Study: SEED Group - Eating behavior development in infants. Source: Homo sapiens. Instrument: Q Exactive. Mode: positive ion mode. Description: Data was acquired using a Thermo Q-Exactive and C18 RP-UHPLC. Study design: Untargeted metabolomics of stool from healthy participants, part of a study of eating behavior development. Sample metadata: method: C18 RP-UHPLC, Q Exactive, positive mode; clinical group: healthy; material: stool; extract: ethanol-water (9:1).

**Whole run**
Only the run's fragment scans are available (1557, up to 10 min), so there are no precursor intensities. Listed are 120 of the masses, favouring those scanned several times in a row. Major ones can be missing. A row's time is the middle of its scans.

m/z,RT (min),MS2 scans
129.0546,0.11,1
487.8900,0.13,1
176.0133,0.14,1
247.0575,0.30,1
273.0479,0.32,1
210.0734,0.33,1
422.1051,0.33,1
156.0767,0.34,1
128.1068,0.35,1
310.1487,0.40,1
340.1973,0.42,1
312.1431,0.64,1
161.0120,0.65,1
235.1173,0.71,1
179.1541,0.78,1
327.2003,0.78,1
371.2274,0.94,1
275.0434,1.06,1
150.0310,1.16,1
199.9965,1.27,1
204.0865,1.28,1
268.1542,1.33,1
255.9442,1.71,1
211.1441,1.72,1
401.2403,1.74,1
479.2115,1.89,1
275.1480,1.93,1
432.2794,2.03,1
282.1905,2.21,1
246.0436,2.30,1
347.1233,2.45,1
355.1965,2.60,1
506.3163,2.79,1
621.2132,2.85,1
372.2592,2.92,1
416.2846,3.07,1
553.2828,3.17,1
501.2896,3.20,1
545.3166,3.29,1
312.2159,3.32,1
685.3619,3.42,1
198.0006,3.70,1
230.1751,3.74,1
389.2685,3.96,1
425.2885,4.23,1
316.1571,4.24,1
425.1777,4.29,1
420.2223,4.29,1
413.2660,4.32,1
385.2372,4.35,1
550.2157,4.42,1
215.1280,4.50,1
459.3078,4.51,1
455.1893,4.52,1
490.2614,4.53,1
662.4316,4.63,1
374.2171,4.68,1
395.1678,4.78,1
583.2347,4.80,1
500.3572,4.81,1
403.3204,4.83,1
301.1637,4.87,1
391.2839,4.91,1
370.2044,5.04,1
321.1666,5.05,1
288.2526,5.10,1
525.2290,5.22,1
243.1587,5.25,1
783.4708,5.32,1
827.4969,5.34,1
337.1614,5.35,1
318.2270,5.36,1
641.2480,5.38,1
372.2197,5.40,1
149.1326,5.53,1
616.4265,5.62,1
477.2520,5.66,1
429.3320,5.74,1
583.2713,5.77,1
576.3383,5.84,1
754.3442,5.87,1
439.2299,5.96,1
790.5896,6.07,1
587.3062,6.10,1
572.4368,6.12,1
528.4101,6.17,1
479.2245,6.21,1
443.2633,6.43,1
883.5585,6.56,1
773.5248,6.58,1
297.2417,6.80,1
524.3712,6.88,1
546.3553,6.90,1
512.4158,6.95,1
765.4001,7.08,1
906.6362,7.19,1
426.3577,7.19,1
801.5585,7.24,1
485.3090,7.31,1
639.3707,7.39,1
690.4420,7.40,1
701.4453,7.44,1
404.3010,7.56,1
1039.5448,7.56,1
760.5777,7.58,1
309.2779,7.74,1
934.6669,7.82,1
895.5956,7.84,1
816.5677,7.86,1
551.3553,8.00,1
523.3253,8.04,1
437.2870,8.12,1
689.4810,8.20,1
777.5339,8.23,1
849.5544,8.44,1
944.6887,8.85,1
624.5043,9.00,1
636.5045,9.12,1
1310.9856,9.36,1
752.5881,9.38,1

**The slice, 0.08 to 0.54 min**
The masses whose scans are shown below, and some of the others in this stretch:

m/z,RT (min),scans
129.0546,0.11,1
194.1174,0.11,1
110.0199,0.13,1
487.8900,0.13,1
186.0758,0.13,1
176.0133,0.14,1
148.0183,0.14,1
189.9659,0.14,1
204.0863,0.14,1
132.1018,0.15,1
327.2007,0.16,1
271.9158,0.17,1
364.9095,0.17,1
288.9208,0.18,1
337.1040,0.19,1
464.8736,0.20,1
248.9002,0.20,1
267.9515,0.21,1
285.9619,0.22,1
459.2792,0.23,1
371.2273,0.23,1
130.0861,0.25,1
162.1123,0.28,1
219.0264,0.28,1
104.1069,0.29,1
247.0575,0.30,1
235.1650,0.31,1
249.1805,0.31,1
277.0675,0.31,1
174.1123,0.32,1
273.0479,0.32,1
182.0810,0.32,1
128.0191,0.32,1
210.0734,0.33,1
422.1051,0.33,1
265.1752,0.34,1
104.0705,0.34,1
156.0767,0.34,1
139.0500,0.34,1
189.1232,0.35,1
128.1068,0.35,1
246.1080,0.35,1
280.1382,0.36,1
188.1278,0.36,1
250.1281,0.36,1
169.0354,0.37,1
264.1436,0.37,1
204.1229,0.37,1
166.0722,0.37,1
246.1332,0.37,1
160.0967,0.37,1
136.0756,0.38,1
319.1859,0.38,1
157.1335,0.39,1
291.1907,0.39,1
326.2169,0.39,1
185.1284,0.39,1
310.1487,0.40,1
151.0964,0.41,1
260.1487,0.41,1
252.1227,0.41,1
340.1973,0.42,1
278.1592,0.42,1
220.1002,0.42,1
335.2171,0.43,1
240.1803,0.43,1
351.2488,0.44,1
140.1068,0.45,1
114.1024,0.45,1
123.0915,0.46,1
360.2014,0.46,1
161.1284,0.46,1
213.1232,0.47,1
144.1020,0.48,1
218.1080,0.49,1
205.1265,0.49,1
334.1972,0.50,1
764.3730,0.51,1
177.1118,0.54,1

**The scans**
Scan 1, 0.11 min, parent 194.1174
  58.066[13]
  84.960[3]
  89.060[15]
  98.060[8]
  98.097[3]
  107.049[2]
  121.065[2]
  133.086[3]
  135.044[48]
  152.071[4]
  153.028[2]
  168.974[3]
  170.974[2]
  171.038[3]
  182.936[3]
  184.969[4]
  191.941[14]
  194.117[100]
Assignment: Composition C11H16NO2+; not identified further.
Possible structures for C11H16NO2 [M]+ (probability):
  (4-carboxyphenyl)methyl-trimethylazanium, C[N+](C)(C)Cc1ccc(C(=O)O)cc1 0.27
  other 0.73
Fragment ions:
  58.066 C3H8N+ (loss of C8H8O2)
  98.060 C5H8NO+ (loss of C6H8O)
  98.097 C6H12N+ (loss of C5H4O2)
  107.049 C7H7O+ (loss of C4H9NO)
  121.065 C8H9O+ (loss of C3H7NO)
  135.044 C8H7O2+ (loss of C3H9N)
  152.071 C8H10NO2+ (loss of C3H6)
  194.117 C11H16NO2+ precursor

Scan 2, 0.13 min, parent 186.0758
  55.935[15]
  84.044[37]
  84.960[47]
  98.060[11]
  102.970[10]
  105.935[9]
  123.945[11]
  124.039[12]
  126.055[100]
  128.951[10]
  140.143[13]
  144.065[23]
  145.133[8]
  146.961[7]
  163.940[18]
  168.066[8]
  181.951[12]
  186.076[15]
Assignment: Composition C8H12NO4+; not identified further.
Possible structures for C8H13NO5 [M+H-H2O]+ (probability):
  CC(=O)NC1C2OCC(O2)C(O)C1O 0.17
  other 0.83
Fragment ions:
  84.044 C4H6NO+ (loss of C4H6O3)
  98.060 C5H8NO+ (loss of C3H4O3)
  124.039 C6H6NO2+ (loss of C2H6O2)
  126.055 C6H8NO2+ (loss of C2H4O2)
  144.065 C6H10NO3+ (loss of C2H2O)
  168.066 C8H10NO3+ (loss of H2O)
  186.076 C8H12NO4+ precursor

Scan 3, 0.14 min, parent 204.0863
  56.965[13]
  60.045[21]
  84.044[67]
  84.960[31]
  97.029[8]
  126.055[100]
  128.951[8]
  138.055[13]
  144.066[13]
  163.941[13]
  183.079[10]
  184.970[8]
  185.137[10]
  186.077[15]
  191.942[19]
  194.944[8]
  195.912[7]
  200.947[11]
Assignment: Composition C8H14NO5+; not identified further.
Fragment ions:
  60.045 C2H6NO+ (loss of C6H8O4)
  84.044 C4H6NO+ (loss of C4H8O4)
  97.029 C5H5O2+ (loss of C3H9NO3)
  126.055 C6H8NO2+ (loss of C2H6O3)
  138.055 C7H8NO2+
  144.066 C6H10NO3+ (loss of C2H4O2)

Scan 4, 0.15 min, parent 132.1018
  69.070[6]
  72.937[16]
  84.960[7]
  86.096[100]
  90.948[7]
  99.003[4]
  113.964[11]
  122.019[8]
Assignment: C6H14NO2+; most likely C6H13NO2 as [M+H]+. No structure assigned.
Possible structures for C6H13NO2 [M+H]+ (probability):
  Leucine, CC(C)CC(N)C(=O)O 0.25
  Isoleucine, CCC(C)C(N)C(=O)O 0.12
  Norleucine, CCCCC(N)C(=O)O 0.05
  other 0.58
Fragment ions:
  69.070 C5H9+ (loss of CH5NO2)
  86.096 C5H12N+ (loss of CH2O2)

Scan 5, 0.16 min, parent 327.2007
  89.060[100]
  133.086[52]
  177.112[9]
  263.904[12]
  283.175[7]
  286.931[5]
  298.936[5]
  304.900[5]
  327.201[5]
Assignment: C14H30O8, seen as [M+H]+; assigned to heptaethylene glycol, OCCOCCOCCOCCOCCOCCOCCO.
Possible structures for C14H30O8 [M+H]+ (probability):
  heptaethylene glycol, OCCOCCOCCOCCOCCOCCOCCO 0.97
  other 0.03
Fragment ions:
  89.060 C4H9O2+
  177.112 C8H17O4+ (loss of C6H14O4)
  283.175 C12H27O7+ (loss of C2H4O)
  327.201 C14H31O8+ precursor

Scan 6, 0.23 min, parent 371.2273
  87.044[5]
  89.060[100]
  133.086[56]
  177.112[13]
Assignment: C16H34O9, seen as [M+H]+; assigned to Octaethylene glycol, OCCOCCOCCOCCOCCOCCOCCOCCO.
Possible structures for C16H34O9 [M+H]+ (probability):
  Octaethylene glycol, OCCOCCOCCOCCOCCOCCOCCOCCO 0.92
  other 0.08
Fragment ions:
  87.044 C4H7O2+
  89.060 C4H9O2+
  177.112 C8H17O4+ (loss of C8H18O5)

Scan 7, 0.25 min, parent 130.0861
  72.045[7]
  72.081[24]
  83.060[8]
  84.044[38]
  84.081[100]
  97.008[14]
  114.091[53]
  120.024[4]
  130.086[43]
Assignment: Composition C6H12NO2+; not identified further. Likely class: Carboxylic acids and derivatives.
Fragment ions:
  72.045 C3H6NO+ (loss of C3H6O)
  72.081 C4H10N+ (loss of C2H2O2)
  84.044 C4H6NO+ (loss of C2H6O)
  84.081 C5H10N+ (loss of CH2O2)
  130.086 C6H12NO2+ precursor

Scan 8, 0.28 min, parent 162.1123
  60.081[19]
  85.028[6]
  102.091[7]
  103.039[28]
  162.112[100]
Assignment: Composition C7H16NO3+; not identified further.
Fragment ions:
  60.081 C3H10N+ (loss of C4H6O3)
  85.028 C4H5O2+
  102.091 C5H12NO+ (loss of C2H4O2)
  103.039 C4H7O3+ (loss of C3H9N)
  162.112 C7H16NO3+ precursor

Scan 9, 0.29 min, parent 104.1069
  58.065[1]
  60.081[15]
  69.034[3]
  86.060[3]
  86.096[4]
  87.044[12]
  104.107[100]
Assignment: C5H14NO, seen as [M]+; assigned to Choline, C[N+](C)(C)CCO.
Possible structures for C5H14NO [M]+ (probability):
  Choline, C[N+](C)(C)CCO 0.94
  other 0.06
Fragment ions:
  58.065 C3H8N+ dimethyliminium
  60.081 C3H10N+ protonated trimethylamine
  86.096 C5H12N+ (loss of H2O)
  104.107 C5H14NO+ precursor

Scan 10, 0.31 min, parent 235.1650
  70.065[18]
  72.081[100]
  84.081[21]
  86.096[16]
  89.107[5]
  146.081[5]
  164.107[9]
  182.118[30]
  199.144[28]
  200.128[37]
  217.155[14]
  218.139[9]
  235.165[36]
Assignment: C10H23N2O4+; most likely C10H22N2O4 as [M+H]+. No structure assigned. Likely class: Organooxygen compounds.
Possible structures for C10H22N2O4 [M+H]+ (probability):
  CC(O)C(O)C(O)C(=O)CNCCCCN (in silico) 0.06
  CC1OC(O)C(NCCCCN)C(O)C1O (in silico) 0.06
  CC1OC(NCCCCN)C(O)C(O)C1O (in silico) 0.03
  other 0.85
Fragment ions:
  70.065 C4H8N+ (loss of C6H15NO4)
  72.081 C4H10N+ (loss of C6H13NO4)
  84.081 C5H10N+ (loss of C5H13NO4)
  86.096 C5H12N+ (loss of C5H11NO4)
  89.107 C4H13N2+ (loss of C6H10O4)
  146.081 C6H12NO3+ (loss of C4H11NO)
  164.107 C10H14NO+
  182.118 C10H16NO2+ (loss of 2 H2O + NH3)
  199.144 C10H19N2O2+ (loss of 2 H2O)
  200.128 C10H18NO3+ (loss of H2O + NH3)
  217.155 C10H21N2O3+ (loss of H2O)
  218.139 C10H20NO4+ (loss of NH3)
  235.165 C10H23N2O4+ precursor

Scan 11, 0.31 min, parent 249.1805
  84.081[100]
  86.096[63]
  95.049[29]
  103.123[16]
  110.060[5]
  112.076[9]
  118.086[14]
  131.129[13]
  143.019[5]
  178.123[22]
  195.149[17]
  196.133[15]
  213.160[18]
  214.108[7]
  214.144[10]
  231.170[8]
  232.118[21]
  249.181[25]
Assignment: C11H25N2O4+; most likely C11H24N2O4 as [M+H]+. No structure assigned.
Fragment ions:
  84.081 C5H10N+ (loss of C6H15NO4)
  86.096 C5H12N+ (loss of C6H13NO4)
  95.049 C6H7O+
  103.123 C5H15N2+ (loss of C6H10O4)
  110.060 C6H8NO+
  112.076 C6H10NO+
  118.086 C5H12NO2+ (loss of C6H13NO2)
  178.123 C11H16NO+
  195.149 C11H19N2O+ (loss of 3 H2O)
  196.133 C11H18NO2+ (loss of 2 H2O + NH3)
  213.160 C11H21N2O2+ (loss of 2 H2O)
  214.144 C11H20NO3+ (loss of H2O + NH3)
  231.170 C11H23N2O3+ (loss of H2O)
  249.181 C11H25N2O4+ precursor

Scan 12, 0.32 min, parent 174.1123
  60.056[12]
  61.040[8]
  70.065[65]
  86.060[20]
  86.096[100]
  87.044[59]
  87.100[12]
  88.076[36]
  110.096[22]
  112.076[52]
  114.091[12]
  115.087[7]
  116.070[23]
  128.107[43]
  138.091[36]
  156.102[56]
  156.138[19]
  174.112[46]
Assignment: C8H16NO3+; most likely C8H15NO3 as [M+H]+. No structure assigned.
Fragment ions:
  70.065 C4H8N+ (loss of C4H8O3)
  86.060 C4H8NO+ (loss of C4H8O2)
  86.096 C5H12N+ (loss of C3H4O3)
  87.044 C4H7O2+ (loss of C4H9NO)
  88.076 C4H10NO+ (loss of C4H6O2)
  110.096 C7H12N+ (loss of CH2O2 + H2O)
  112.076 C6H10NO+ (loss of C2H6O2)
  114.091 C6H12NO+ (loss of C2H4O2)
  116.070 C5H10NO2+ (loss of C3H6O)
  128.107 C7H14NO+ (loss of CH2O2)
  138.091 C8H12NO+ (loss of 2 H2O)
  156.102 C8H14NO2+ (loss of H2O)
  174.112 C8H16NO3+ precursor

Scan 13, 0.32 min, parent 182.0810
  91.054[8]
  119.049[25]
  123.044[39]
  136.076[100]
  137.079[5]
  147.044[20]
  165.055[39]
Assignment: Tyrosine, C9H11NO3, [M+H]+, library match (level 2). SMILES NC(Cc1ccc(O)cc1)C(=O)O.
Fragment ions:
  91.054 C7H7+ (loss of C2H5NO3)
  119.049 C8H7O+ (loss of CH5NO2)
  123.044 C7H7O2+ (loss of C2H5NO)
  136.076 C8H10NO+ (loss of CH2O2)
  147.044 C9H7O2+ (loss of H2O + NH3)
  165.055 C9H9O3+ (loss of NH3)

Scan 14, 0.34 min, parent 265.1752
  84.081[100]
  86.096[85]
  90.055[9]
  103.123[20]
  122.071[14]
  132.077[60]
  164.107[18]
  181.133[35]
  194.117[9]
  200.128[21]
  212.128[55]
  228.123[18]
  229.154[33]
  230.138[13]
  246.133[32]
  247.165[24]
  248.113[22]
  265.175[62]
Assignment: C11H25N2O5+; most likely C11H24N2O5 as [M+H]+. No structure assigned.
Possible structures for C11H24N2O5 [M+H]+ (probability):
  NCCCCCNCC(=O)C(O)C(O)C(O)CO (in silico) 0.13
  NCCCCCNC(C=O)C(O)C(O)C(O)CO (in silico) 0.03
  other 0.84
Fragment ions:
  84.081 C5H10N+ (loss of C6H15NO5)
  86.096 C5H12N+ (loss of C6H13NO5)
  90.055 C3H8NO2+ (loss of C8H17NO3)
  103.123 C5H15N2+ (loss of C6H10O5)
  164.107 C10H14NO+
  181.133 C10H17N2O+
  194.117 C11H16NO2+
  200.128 C10H18NO3+
  212.128 C11H18NO3+ (loss of 2 H2O + NH3)
  229.154 C11H21N2O3+ (loss of 2 H2O)
  230.138 C11H20NO4+ (loss of H2O + NH3)
  247.165 C11H23N2O4+ (loss of H2O)
  265.175 C11H25N2O5+ precursor

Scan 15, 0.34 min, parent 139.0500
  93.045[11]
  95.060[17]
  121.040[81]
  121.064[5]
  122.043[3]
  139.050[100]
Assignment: Neutral formula C6H6N2O2 ([M+H]+); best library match Urocanic acid, SMILES OC(=O)C=Cc1c[nH]cn1.
Fragment ions:
  93.045 C5H5N2+ (loss of CH2O2)
  95.060 C5H7N2+ (loss of CO2)
  121.040 C6H5N2O+ (loss of H2O)
  139.050 C6H7N2O2+ precursor

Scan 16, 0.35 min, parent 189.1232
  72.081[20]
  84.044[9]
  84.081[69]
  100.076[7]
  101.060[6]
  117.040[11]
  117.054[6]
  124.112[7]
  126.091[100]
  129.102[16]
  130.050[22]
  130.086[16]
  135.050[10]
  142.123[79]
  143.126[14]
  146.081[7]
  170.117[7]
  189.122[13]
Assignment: C8H17N2O3+; most likely C8H16N2O3 as [M+H]+. No structure assigned.
Fragment ions:
  72.081 C4H10N+ (loss of C4H7NO3)
  84.044 C4H6NO+ (loss of C4H11NO2)
  84.081 C5H10N+ (loss of C3H7NO3)
  100.076 C5H10NO+ (loss of C3H7NO2)
  101.060 C5H9O2+ (loss of C3H8N2O)
  117.054 C5H9O3+ (loss of C3H8N2)
  126.091 C7H12NO+ (loss of CH5NO2)
  129.102 C6H13N2O+ (loss of C2H4O2)
  130.050 C5H8NO3+ (loss of C3H9N)
  130.086 C6H12NO2+ (loss of C2H5NO)
  146.081 C6H12NO3+ (loss of C2H5N)
  189.122 C8H17N2O3+ precursor

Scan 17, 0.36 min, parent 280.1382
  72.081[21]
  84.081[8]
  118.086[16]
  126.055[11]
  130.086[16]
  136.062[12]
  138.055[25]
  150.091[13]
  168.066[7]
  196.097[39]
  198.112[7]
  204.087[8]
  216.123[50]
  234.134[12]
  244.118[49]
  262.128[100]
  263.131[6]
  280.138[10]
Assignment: C11H22NO7+; most likely C11H21NO7 as [M+H]+. No structure assigned.
Possible structures for C11H21NO7 [M+H]+ (probability):
  N-(1-Deoxy-1-fructosyl)valine, CC(C)C(NCC1(O)OC(CO)C(O)C1O)C(=O)O 0.15
  CC(C)C(NCC(=O)C(O)C(O)C(O)CO)C(=O)O 0.08
  N-(1-deoxy-fructopyranos-1-yl)-valine betaine, CC(C)C(NCC1(O)OCC(O)C(O)C1O)C(=O)O 0.07
  other 0.70
Fragment ions:
  72.081 C4H10N+
  84.081 C5H10N+ (loss of C6H12O7)
  118.086 C5H12NO2+ (loss of C6H10O5)
  126.055 C6H8NO2+
  130.086 C6H12NO2+ (loss of C5H10O5)
  138.055 C7H8NO2+
  150.091 C9H12NO+
  168.066 C8H10NO3+
  196.097 C10H14NO3+
  198.112 C10H16NO3+
  204.087 C8H14NO5+ (loss of C3H8O2)
  216.123 C10H18NO4+ (loss of CH2O2 + H2O)
  234.134 C10H20NO5+ (loss of CH2O2)
  244.118 C11H18NO5+ (loss of 2 H2O)
  262.128 C11H20NO6+ (loss of H2O)
  280.138 C11H22NO7+ precursor

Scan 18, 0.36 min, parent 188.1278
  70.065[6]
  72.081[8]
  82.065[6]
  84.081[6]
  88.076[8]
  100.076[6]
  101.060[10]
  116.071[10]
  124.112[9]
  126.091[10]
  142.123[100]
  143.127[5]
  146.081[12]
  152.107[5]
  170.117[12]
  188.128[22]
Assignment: C9H18NO3+; most likely C9H17NO3 as [M+H]+. No structure assigned.
Fragment ions:
  70.065 C4H8N+ (loss of C5H10O3)
  72.081 C4H10N+ (loss of C5H8O3)
  82.065 C5H8N+ (loss of C4H10O3)
  84.081 C5H10N+ (loss of C4H8O3)
  88.076 C4H10NO+ (loss of C5H8O2)
  100.076 C5H10NO+ (loss of C4H8O2)
  101.060 C5H9O2+ (loss of C4H9NO)
  116.071 C5H10NO2+ (loss of C4H8O)
  124.112 C8H14N+ (loss of CH2O2 + H2O)
  126.091 C7H12NO+ (loss of C2H6O2)
  142.123 C8H16NO+ (loss of CH2O2)
  146.081 C6H12NO3+ (loss of C3H6)
  152.107 C9H14NO+ (loss of 2 H2O)
  170.117 C9H16NO2+ (loss of H2O)
  188.128 C9H18NO3+ precursor

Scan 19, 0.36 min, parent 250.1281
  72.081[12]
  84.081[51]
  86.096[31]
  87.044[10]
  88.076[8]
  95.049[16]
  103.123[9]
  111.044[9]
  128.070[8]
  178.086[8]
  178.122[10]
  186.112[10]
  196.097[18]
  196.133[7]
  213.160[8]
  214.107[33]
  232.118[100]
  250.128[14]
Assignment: C10H20NO6+; most likely C10H19NO6 as [M+H]+. No structure assigned.
Fragment ions:
  72.081 C4H10N+ (loss of C6H10O6)
  84.081 C5H10N+ (loss of C5H10O6)
  86.096 C5H12N+ (loss of C5H8O6)
  87.044 C4H7O2+ (loss of C6H13NO4)
  88.076 C4H10NO+ (loss of C6H10O5)
  95.049 C6H7O+
  111.044 C6H7O2+
  128.070 C6H10NO2+ (loss of C4H10O4)
  178.086 C10H12NO2+
  186.112 C9H16NO3+ (loss of CH2O2 + H2O)
  196.097 C10H14NO3+ (loss of 3 H2O)
  214.107 C10H16NO4+ (loss of 2 H2O)
  232.118 C10H18NO5+ (loss of H2O)
  250.128 C10H20NO6+ precursor

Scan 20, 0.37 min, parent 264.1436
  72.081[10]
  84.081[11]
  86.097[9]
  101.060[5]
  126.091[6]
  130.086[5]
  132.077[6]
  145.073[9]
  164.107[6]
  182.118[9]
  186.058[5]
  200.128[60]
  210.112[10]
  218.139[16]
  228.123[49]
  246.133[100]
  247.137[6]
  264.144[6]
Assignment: C11H22NO6+; most likely C11H21NO6 as [M+H]+. No structure assigned. Likely class: Carboxylic acids and derivatives.
Possible structures for C11H21NO6 [M+H]+ (probability):
  CC(C)CC(NCC(=O)C(O)C(O)CO)C(=O)O 0.19
  CC(C)CC(NCC1(O)OCC(O)C1O)C(=O)O (in silico) 0.11
  CCC(C)C(NCC(=O)C(O)C(O)CO)C(=O)O 0.04
  other 0.66
Fragment ions:
  72.081 C4H10N+ (loss of C7H12O6)
  84.081 C5H10N+ (loss of C6H12O6)
  86.097 C5H12N+ (loss of C6H10O6)
  101.060 C5H9O2+ (loss of C6H13NO4)
  126.091 C7H12NO+ (loss of C4H10O5)
  130.086 C6H12NO2+ (loss of C5H10O4)
  164.107 C10H14NO+
  182.118 C10H16NO2+
  200.128 C10H18NO3+ (loss of CH2O2 + H2O)
  210.112 C11H16NO3+ (loss of 3 H2O)
  218.139 C10H20NO4+ (loss of CH2O2)
  228.123 C11H18NO4+ (loss of 2 H2O)
  246.133 C11H20NO5+ (loss of H2O)
  264.144 C11H22NO6+ precursor

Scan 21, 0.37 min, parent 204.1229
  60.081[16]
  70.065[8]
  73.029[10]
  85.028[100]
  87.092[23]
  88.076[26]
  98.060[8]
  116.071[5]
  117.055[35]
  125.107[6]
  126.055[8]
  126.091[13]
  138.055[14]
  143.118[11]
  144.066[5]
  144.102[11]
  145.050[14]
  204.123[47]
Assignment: Composition C9H18NO4+; not identified further.
Fragment ions:
  60.081 C3H10N+ (loss of C6H8O4)
  70.065 C4H8N+ (loss of C5H10O4)
  73.029 C3H5O2+ (loss of C6H13NO2)
  85.028 C4H5O2+ (loss of C5H13NO2)
  88.076 C4H10NO+ (loss of C5H8O3)
  98.060 C5H8NO+ (loss of C4H10O3)
  116.071 C5H10NO2+ (loss of C4H8O2)
  117.055 C5H9O3+ (loss of C4H9NO)
  126.055 C6H8NO2+
  126.091 C7H12NO+ (loss of C2H6O3)
  138.055 C7H8NO2+
  144.066 C6H10NO3+ (loss of C3H8O)
  144.102 C7H14NO2+ (loss of C2H4O2)
  145.050 C6H9O4+ (loss of C3H9N)
  204.123 C9H18NO4+ precursor

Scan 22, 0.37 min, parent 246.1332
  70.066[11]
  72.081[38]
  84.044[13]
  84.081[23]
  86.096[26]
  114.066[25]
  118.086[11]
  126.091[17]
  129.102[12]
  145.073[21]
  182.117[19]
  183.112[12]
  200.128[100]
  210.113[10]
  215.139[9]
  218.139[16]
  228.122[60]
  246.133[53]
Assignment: Comes out with scan 20, and the two masses fit one molecule, C11H21NO6, as [M+H]+ there and [M+H-H2O]+ here. That would make the ion C11H20NO5+.
Fragment ions:
  70.066 C4H8N+ (loss of C7H12O5)
  72.081 C4H10N+ (loss of C7H10O5)
  84.044 C4H6NO+ (loss of C7H14O4)
  84.081 C5H10N+ (loss of C6H10O5)
  86.096 C5H12N+ (loss of C6H8O5)
  118.086 C5H12NO2+ (loss of C6H8O3)
  126.091 C7H12NO+ (loss of C4H8O4)
  182.117 C10H16NO2+ (loss of CH2O2 + H2O)
  200.128 C10H18NO3+ (loss of CH2O2)
  210.113 C11H16NO3+ (loss of 2 H2O)
  218.139 C10H20NO4+ (loss of CO)
  228.122 C11H18NO4+ (loss of H2O)
  246.133 C11H20NO5+ precursor

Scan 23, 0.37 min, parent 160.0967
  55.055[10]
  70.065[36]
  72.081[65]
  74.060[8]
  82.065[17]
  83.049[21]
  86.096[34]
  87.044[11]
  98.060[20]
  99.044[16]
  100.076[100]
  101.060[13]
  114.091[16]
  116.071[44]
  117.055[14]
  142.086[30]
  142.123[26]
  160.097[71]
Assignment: Composition C7H14NO3+; not identified further.
Fragment ions:
  55.055 C4H7+ (loss of C3H7NO3)
  70.065 C4H8N+ (loss of C3H6O3)
  72.081 C4H10N+ (loss of C3H4O3)
  74.060 C3H8NO+ (loss of C4H6O2)
  82.065 C5H8N+ (loss of C2H6O3)
  83.049 C5H7O+ (loss of C2H7NO2)
  86.096 C5H12N+ (loss of C2H2O3)
  87.044 C4H7O2+ (loss of C3H7NO)
  98.060 C5H8NO+ (loss of C2H6O2)
  99.044 C5H7O2+ (loss of C2H7NO)
  100.076 C5H10NO+ (loss of C2H4O2)
  101.060 C5H9O2+ (loss of C2H5NO)
  114.091 C6H12NO+ (loss of CH2O2)
  116.071 C5H10NO2+ (loss of C2H4O)
  117.055 C5H9O3+ (loss of C2H5N)
  142.086 C7H12NO2+ (loss of H2O)
  160.097 C7H14NO3+ precursor

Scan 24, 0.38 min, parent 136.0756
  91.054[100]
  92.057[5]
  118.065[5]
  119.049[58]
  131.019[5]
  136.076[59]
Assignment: Composition C8H10NO+; not identified further. Possibly formed in the source.
Fragment ions:
  91.054 C7H7+ (loss of CH3NO)
  118.065 C8H8N+ (loss of H2O)
  119.049 C8H7O+ (loss of NH3)
  136.076 C8H10NO+ precursor

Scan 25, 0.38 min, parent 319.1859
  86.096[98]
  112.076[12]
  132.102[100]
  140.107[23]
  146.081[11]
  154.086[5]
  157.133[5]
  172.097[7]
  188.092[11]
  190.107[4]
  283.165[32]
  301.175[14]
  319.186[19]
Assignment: C14H27N2O6+; most likely C14H26N2O6 as [M+H]+. No structure assigned.
Fragment ions:
  86.096 C5H12N+
  112.076 C6H10NO+
  132.102 C6H14NO2+ (loss of C8H13NO4)
  140.107 C8H14NO+ (loss of C6H13NO5)
  146.081 C6H12NO3+ (loss of C8H15NO3)
  154.086 C8H12NO2+ (loss of C6H15NO4)
  157.133 C8H17N2O+ (loss of C6H10O5)
  172.097 C8H14NO3+ (loss of C6H13NO3)
  188.092 C8H14NO4+ (loss of C6H13NO2)
  190.107 C8H16NO4+ (loss of C6H11NO2)
  283.165 C14H23N2O4+ (loss of 2 H2O)
  301.175 C14H25N2O5+ (loss of H2O)
  319.186 C14H27N2O6+ precursor

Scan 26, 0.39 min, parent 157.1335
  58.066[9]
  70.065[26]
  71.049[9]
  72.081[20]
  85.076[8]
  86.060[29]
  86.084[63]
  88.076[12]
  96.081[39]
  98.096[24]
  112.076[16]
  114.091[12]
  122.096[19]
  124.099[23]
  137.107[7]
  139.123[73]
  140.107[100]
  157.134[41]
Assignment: Composition C8H17N2O+; not identified further.
Fragment ions:
  58.066 C3H8N+ (loss of C5H9NO)
  70.065 C4H8N+ (loss of C4H9NO)
  71.049 C4H7O+ (loss of C4H10N2)
  72.081 C4H10N+ (loss of C4H7NO)
  85.076 C4H9N2+ (loss of C4H8O)
  86.060 C4H8NO+ (loss of C4H9N)
  88.076 C4H10NO+ (loss of C4H7N)
  96.081 C6H10N+ (loss of C2H7NO)
  98.096 C6H12N+ (loss of C2H5NO)
  112.076 C6H10NO+ (loss of C2H7N)
  114.091 C6H12NO+ (loss of C2H5N)
  122.096 C8H12N+ (loss of H2O + NH3)
  139.123 C8H15N2+ (loss of H2O)
  140.107 C8H14NO+ (loss of NH3)
  157.134 C8H17N2O+ precursor

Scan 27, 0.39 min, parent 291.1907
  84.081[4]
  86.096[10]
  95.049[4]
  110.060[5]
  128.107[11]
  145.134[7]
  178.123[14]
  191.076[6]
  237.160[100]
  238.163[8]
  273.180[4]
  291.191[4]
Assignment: C13H27N2O5+; most likely C13H26N2O5 as [M+H]+. No structure assigned.
Fragment ions:
  84.081 C5H10N+
  86.096 C5H12N+
  95.049 C6H7O+
  110.060 C6H8NO+
  128.107 C7H14NO+ (loss of C6H13NO4)
  145.134 C7H17N2O+ (loss of C6H10O4)
  178.123 C11H16NO+
  237.160 C13H21N2O2+ (loss of 3 H2O)
  273.180 C13H25N2O4+ (loss of H2O)
  291.191 C13H27N2O5+ precursor

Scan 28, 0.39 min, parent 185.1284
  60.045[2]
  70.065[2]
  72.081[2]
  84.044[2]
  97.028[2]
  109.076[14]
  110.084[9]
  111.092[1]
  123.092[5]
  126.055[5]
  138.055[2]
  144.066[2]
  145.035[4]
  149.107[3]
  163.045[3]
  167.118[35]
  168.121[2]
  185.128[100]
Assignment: Composition C9H17N2O2+; not identified further.
Fragment ions:
  60.045 C2H6NO+ (loss of C7H11NO)
  70.065 C4H8N+ (loss of C5H9NO2)
  72.081 C4H10N+ (loss of C5H7NO2)
  84.044 C4H6NO+ (loss of C5H11NO)
  97.028 C5H5O2+ (loss of C4H12N2)
  109.076 C6H9N2+ (loss of C3H8O2)
  111.092 C6H11N2+ (loss of C3H6O2)
  123.092 C7H11N2+ (loss of C2H6O2)
  126.055 C6H8NO2+ (loss of C3H9N)
  149.107 C9H13N2+ (loss of 2 H2O)
  167.118 C9H15N2O+ (loss of H2O)
  185.128 C9H17N2O2+ precursor

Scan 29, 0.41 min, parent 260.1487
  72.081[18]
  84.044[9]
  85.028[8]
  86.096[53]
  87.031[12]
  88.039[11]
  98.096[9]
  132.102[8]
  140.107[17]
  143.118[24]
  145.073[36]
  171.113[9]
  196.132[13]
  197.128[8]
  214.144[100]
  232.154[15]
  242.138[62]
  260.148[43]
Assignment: Composition C12H22NO5+; not identified further. Likely class: Carboxylic acids and derivatives.
Fragment ions:
  72.081 C4H10N+ (loss of C8H12O5)
  84.044 C4H6NO+ (loss of C8H16O4)
  85.028 C4H5O2+ (loss of C8H17NO3)
  86.096 C5H12N+ (loss of C7H10O5)
  88.039 C3H6NO2+ (loss of C9H16O3)
  98.096 C6H12N+ (loss of C6H10O5)
  132.102 C6H14NO2+ (loss of C6H8O3)
  140.107 C8H14NO+ (loss of C4H8O4)
  214.144 C11H20NO3+ (loss of CH2O2)
  232.154 C11H22NO4+ (loss of CO)
  242.138 C12H20NO4+ (loss of H2O)
  260.148 C12H22NO5+ precursor

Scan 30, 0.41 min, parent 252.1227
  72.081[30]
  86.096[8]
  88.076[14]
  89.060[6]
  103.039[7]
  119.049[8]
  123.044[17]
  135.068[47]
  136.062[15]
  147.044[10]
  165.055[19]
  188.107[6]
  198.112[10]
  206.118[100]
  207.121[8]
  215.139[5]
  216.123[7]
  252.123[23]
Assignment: C13H18NO4+; most likely C13H17NO4 as [M+H]+. No structure assigned. Likely class: Carboxylic acids and derivatives.
Possible structures for C13H17NO4 [M+H]+ (probability):
  CC(=O)C(C)NC(Cc1ccc(O)cc1)C(=O)O (in silico) 0.17
  CC(C)(C=O)NC(Cc1ccc(O)cc1)C(=O)O (in silico) 0.03
  other 0.80
Fragment ions:
  72.081 C4H10N+ (loss of C9H8O4)
  86.096 C5H12N+ (loss of C8H6O4)
  88.076 C4H10NO+ (loss of C9H8O3)
  89.060 C4H9O2+ (loss of C9H9NO2)
  103.039 C4H7O3+ (loss of C9H11NO)
  119.049 C8H7O+ (loss of C5H11NO3)
  123.044 C7H7O2+ (loss of C6H11NO2)
  135.068 C8H9NO+•
  147.044 C9H7O2+ (loss of C4H11NO2)
  165.055 C9H9O3+ (loss of C4H9NO)
  188.107 C12H14NO+ (loss of CH2O2 + H2O)
  198.112 C10H16NO3+ (loss of C3H2O)
  206.118 C12H16NO2+ (loss of CH2O2)
  252.123 C13H18NO4+ precursor

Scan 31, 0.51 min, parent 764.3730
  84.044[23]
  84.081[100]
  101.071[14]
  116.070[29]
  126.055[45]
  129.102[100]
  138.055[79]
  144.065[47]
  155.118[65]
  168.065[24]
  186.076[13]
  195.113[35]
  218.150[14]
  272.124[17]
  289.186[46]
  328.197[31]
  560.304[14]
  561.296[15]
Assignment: Precursor loses C8H13NO5 to 561.296. Low-mass fragments fit 155.118 C8H15N2O+, 144.065 C6H10NO3+, 138.055 C7H8NO2+, 129.102 C6H13N2O+, 116.070 C5H10NO2+, 101.071 C4H9N2O+, 84.081 C5H10N+, 84.044 C4H6NO+.

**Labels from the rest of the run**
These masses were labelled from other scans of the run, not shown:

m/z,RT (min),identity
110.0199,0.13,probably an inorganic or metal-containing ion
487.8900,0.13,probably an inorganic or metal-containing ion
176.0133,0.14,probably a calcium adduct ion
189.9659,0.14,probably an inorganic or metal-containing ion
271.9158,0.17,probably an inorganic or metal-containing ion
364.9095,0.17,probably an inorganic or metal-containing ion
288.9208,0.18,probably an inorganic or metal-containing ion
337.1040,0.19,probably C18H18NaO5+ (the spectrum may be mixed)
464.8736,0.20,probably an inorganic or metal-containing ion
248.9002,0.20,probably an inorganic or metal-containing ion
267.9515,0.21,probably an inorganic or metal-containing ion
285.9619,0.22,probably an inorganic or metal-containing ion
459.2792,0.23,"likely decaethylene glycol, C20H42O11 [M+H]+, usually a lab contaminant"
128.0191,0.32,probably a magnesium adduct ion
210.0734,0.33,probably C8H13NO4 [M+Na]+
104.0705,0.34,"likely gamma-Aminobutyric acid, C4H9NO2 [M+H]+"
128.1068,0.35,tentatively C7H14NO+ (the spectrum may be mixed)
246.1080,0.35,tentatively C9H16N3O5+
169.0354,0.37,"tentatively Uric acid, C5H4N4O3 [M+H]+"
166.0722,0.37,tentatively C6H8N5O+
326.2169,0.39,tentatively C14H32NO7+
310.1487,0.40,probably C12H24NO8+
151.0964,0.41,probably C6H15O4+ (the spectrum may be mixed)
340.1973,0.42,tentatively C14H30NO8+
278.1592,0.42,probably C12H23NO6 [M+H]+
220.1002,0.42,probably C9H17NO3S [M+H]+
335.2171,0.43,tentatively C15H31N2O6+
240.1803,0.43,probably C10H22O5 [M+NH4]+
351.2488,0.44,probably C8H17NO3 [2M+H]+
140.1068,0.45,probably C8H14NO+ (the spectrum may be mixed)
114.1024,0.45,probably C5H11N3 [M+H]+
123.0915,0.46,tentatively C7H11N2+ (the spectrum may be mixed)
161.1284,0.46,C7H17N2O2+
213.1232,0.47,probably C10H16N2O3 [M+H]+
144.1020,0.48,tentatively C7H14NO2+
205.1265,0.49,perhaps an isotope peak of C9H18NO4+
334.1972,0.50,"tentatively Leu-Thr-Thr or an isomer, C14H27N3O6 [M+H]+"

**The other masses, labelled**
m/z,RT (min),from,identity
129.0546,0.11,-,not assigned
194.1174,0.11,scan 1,C11H16NO2+
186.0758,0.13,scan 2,C8H12NO4+
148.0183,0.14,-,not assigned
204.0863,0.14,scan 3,C8H14NO5+
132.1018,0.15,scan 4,probably C6H13NO2 [M+H]+
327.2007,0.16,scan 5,"heptaethylene glycol, C14H30O8 [M+H]+, usually a lab contaminant"
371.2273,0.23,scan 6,"Octaethylene glycol, C16H34O9 [M+H]+, usually a lab contaminant"
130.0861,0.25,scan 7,C6H12NO2+
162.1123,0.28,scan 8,C7H16NO3+
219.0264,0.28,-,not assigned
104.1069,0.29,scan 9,"Choline, C5H14NO [M]+"
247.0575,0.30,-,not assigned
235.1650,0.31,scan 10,probably C10H22N2O4 [M+H]+
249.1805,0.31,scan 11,probably C11H24N2O4 [M+H]+
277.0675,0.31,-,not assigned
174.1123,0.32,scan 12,probably C8H15NO3 [M+H]+
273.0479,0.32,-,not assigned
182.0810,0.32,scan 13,"putatively Tyrosine, C9H11NO3 [M+H]+"
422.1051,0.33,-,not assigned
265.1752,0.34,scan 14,probably C11H24N2O5 [M+H]+
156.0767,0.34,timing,probably [M+NH4]+ of the molecule that gives 139.0500 (putatively Urocanic acid)
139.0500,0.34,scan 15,"putatively Urocanic acid, C6H6N2O2 [M+H]+"
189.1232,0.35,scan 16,probably C8H16N2O3 [M+H]+
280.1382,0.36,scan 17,probably C11H21NO7 [M+H]+
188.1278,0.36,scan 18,probably C9H17NO3 [M+H]+
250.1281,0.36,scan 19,probably C10H19NO6 [M+H]+
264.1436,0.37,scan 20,probably C11H21NO6 [M+H]+
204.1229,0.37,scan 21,C9H18NO4+
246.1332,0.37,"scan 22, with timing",probably [M+H-H2O]+ of the molecule that gives 264.1436 (C11H21NO6)
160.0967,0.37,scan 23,C7H14NO3+
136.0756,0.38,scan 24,C8H10NO+
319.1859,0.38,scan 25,probably C14H26N2O6 [M+H]+
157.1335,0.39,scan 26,C8H17N2O+
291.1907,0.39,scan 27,probably C13H26N2O5 [M+H]+
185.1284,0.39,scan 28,C9H17N2O2+
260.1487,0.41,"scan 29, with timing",probably [M+H-H2O]+ of the molecule that gives 278.1592 (C12H23NO6)
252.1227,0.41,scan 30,probably C13H17NO4 [M+H]+
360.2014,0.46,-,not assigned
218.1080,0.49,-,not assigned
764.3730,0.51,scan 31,not assigned
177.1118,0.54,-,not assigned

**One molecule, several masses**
- At 0.34 min, 2 masses probably come from one molecule, putatively Urocanic acid (C6H6N2O2): 139.0500 [M+H]+ and 156.0767 [M+NH4]+.
- At 0.37 min, 2 masses probably come from one molecule, C11H21NO6: 264.1436 [M+H]+ and 246.1332 [M+H-H2O]+.
- At 0.42 min, 2 masses probably come from one molecule, C12H23NO6: 278.1592 [M+H]+ and 260.1487 [M+H-H2O]+.